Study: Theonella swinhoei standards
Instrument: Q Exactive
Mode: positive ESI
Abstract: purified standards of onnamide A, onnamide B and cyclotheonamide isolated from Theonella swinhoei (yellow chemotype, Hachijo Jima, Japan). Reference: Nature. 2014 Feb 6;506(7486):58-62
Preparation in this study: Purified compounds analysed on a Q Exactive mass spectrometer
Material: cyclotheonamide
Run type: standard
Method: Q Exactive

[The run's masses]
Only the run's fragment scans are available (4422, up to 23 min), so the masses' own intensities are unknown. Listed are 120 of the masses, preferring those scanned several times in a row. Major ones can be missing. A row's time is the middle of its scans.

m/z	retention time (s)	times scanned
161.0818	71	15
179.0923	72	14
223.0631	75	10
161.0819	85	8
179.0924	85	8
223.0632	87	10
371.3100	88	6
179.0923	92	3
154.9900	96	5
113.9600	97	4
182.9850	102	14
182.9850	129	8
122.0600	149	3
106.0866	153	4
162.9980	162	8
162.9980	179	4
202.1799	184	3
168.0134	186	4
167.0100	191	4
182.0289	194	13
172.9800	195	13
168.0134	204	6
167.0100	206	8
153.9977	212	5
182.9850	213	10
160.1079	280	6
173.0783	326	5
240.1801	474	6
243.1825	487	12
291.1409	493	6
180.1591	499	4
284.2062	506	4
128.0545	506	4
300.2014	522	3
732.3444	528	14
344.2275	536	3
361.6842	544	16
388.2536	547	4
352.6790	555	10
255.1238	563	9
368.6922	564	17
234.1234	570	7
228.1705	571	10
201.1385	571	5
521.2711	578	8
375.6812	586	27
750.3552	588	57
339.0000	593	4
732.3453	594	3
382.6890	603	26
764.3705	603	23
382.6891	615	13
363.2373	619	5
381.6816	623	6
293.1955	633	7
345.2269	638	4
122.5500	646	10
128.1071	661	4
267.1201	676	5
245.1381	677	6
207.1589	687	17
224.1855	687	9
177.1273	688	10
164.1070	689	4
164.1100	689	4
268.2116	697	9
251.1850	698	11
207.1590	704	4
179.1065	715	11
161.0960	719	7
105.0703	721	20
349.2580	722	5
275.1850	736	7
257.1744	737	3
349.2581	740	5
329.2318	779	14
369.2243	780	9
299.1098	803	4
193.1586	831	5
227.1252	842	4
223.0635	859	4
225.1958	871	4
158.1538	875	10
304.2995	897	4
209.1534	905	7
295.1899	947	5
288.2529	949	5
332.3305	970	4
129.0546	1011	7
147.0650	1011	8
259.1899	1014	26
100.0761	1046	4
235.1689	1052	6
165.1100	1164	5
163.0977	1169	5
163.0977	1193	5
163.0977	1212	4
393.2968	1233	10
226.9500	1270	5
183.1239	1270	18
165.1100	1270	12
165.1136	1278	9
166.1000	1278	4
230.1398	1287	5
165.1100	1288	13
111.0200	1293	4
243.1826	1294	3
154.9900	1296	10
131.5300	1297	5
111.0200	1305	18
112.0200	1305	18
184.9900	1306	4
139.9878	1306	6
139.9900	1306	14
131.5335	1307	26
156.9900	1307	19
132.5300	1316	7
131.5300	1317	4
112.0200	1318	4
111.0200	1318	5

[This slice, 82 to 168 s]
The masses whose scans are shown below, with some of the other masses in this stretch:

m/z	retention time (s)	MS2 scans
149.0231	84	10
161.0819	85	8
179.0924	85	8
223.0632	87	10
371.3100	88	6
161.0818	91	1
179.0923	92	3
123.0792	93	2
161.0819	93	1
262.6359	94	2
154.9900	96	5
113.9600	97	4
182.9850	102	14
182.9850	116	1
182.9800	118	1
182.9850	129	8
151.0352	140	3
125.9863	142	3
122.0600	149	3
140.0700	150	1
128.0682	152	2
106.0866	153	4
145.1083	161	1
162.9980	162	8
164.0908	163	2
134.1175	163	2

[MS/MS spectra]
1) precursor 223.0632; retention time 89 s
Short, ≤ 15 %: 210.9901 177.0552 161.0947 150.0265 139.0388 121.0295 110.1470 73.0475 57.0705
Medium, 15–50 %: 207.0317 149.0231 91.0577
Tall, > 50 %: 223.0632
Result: Reads as inorganic or metal-containing ion. This scan alone may not settle the call. Confidence 0.78.

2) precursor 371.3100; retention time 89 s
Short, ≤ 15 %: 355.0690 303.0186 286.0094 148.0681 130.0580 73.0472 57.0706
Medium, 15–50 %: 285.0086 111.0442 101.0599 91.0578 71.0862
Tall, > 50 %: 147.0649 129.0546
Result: Low-mass fragments fit 111.0442 C6H7O2+, 101.0599 C5H9O2+, 71.0862 C5H11+, 57.0706 C4H9+.

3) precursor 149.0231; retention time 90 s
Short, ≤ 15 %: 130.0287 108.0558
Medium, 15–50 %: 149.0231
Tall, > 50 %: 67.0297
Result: Best ion formula, uncertain: C8H5O3+. This scan alone may not settle the call. Some main peaks are unassigned, so the spectrum may be mixed.

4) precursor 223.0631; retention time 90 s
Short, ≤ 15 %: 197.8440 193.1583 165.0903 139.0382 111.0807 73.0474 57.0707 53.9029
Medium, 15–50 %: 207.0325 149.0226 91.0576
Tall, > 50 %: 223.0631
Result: Reads as inorganic or metal-containing ion. This scan alone may not settle the call. Confidence 0.78.

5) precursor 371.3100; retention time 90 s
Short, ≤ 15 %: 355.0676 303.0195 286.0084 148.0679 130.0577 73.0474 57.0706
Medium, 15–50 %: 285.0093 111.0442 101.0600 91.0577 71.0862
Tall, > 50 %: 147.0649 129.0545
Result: Low-mass fragments fit 111.0442 C6H7O2+, 101.0600 C5H9O2+, 71.0862 C5H11+, 57.0706 C4H9+.

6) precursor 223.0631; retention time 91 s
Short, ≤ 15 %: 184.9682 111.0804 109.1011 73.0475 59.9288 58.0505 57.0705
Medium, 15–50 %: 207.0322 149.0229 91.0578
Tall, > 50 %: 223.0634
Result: Reads as inorganic or metal-containing ion. This scan alone may not settle the call. Confidence 0.78.

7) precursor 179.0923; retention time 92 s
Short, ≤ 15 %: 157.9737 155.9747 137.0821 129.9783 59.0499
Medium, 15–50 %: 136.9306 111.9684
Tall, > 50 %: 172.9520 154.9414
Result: Best ion formula, uncertain: C8H11N4O+. This scan alone may not settle the call. Some main peaks are unassigned, so the spectrum may be mixed.

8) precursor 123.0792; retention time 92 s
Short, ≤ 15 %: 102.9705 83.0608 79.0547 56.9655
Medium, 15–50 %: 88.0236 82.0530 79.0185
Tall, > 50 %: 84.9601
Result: Low-mass fragments fit 83.0608 C4H7N2+, 79.0547 C6H7+, 79.0185 C5H3O+.

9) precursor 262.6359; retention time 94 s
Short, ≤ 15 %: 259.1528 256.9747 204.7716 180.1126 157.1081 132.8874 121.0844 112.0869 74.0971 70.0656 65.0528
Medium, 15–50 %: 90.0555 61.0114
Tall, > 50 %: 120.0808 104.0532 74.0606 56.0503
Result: Low-mass fragments fit 56.0503 C3H6N+.

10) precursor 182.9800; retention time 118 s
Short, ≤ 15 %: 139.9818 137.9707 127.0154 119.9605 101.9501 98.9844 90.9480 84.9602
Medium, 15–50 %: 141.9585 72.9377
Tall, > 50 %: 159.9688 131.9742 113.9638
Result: Reads as inorganic or metal-containing ion. Confidence 0.80.

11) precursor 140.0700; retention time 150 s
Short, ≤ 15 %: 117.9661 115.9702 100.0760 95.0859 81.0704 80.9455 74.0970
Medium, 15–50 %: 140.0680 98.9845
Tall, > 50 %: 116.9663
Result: Low-mass fragments fit 100.0760 C5H10NO+, 81.0704 C6H9+, 74.0970 C4H12N+.

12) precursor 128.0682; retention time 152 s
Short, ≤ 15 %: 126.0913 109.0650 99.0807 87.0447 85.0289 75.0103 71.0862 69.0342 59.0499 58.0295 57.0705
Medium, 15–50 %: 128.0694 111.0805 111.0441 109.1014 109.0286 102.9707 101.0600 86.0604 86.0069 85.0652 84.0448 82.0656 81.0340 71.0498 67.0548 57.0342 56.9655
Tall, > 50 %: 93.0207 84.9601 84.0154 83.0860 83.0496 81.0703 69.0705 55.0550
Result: Composition C4H11NNaO2+; not identified further. Another ion of the same compound would help confirm this. Some main peaks are unassigned, so the spectrum may be mixed.

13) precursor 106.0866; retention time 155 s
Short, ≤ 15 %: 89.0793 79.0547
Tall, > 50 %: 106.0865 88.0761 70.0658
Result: Putatively Diethanolamine (C4H11NO2, [M+H]+): OCCNCCO.
Assigned peaks: 106.0865 = C4H12NO2+ (precursor); 88.0761 = C4H10NO+ loss of H2O; 70.0658 = C4H8N+ loss of 2 H2O

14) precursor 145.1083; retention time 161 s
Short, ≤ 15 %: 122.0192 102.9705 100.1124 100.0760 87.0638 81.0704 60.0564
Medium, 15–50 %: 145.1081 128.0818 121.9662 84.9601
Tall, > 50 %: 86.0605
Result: C5H13N4O+; most likely C5H12N4O as [M+H]+. No structure assigned. Confidence 0.98.
Structure candidates for C5H12N4O [M+H]+, most likely first: 46% 4-guanidinobutanamide, NC(=O)CCCN=C(N)N; 6% 4-(hydrazinylmethylideneamino)butanamide, NN=CNCCCC(N)=O; 4% N-[3-(diaminomethylideneamino)propyl]formamide, NC(N)=NCCCNC=O; 44% not listed
Assigned peaks: 145.1081 = C5H13N4O+ (precursor); 128.0818 = C5H10N3O+ loss of NH3; 86.0605 = C4H8NO+ loss of CH5N3

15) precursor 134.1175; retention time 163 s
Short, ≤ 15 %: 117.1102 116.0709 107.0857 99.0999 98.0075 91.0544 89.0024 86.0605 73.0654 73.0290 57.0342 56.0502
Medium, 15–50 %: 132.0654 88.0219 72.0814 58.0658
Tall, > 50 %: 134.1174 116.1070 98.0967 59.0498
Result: Composition C6H16NO2+; not identified further. Confidence 1.00.
Assigned peaks: 134.1174 = C6H16NO2+ (precursor); 116.1070 = C6H14NO+ loss of H2O; 98.0967 = C6H12N+ loss of 2 H2O; 86.0605 = C4H8NO+; 73.0654 = C4H9O+ loss of C2H7NO; 73.0290 = C3H5O2+; 72.0814 = C4H10N+ loss of C2H6O2; 59.0498 = C3H7O+ loss of C3H9NO; 58.0658 = C3H8N+ loss of C3H8O2; 57.0342 = C3H5O+; 56.0502 = C3H6N+

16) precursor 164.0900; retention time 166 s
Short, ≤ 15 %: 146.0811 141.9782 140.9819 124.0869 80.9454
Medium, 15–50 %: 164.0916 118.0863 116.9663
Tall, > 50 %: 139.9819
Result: Mass differences fit CH2O2 to 118.0863. Low-mass fragments fit 146.0811 C6H12NO3+, 118.0863 C5H12NO2+.

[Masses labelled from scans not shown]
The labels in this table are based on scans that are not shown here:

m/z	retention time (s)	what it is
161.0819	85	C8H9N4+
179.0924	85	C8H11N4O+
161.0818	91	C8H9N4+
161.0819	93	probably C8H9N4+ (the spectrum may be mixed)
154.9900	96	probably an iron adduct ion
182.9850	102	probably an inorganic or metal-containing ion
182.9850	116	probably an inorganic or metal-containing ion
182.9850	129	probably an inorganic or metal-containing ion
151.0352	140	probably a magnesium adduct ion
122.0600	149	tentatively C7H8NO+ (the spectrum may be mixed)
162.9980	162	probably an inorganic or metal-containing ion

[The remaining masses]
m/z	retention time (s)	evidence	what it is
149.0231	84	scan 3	tentatively C8H5O3+ (the spectrum may be mixed)
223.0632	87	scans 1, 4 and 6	probably an inorganic or metal-containing ion
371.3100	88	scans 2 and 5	unassigned
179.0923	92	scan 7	tentatively C8H11N4O+ (the spectrum may be mixed)
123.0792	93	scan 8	unassigned
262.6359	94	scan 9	unassigned
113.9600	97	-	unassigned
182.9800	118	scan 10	probably an inorganic or metal-containing ion
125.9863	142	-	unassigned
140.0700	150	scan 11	unassigned
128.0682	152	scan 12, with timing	probably [M+Na]+ of the molecule that gives 106.0866 (putatively Diethanolamine), usually a lab contaminant
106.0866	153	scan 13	putatively Diethanolamine, C4H11NO2 [M+H]+, usually a lab contaminant
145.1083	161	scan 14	probably C5H12N4O [M+H]+
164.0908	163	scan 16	unassigned
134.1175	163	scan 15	C6H16NO2+

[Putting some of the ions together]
- At 153 s, 2 masses probably come from one molecule, putatively Diethanolamine (C4H11NO2), usually a lab contaminant: 106.0866 [M+H]+ and 128.0682 [M+Na]+.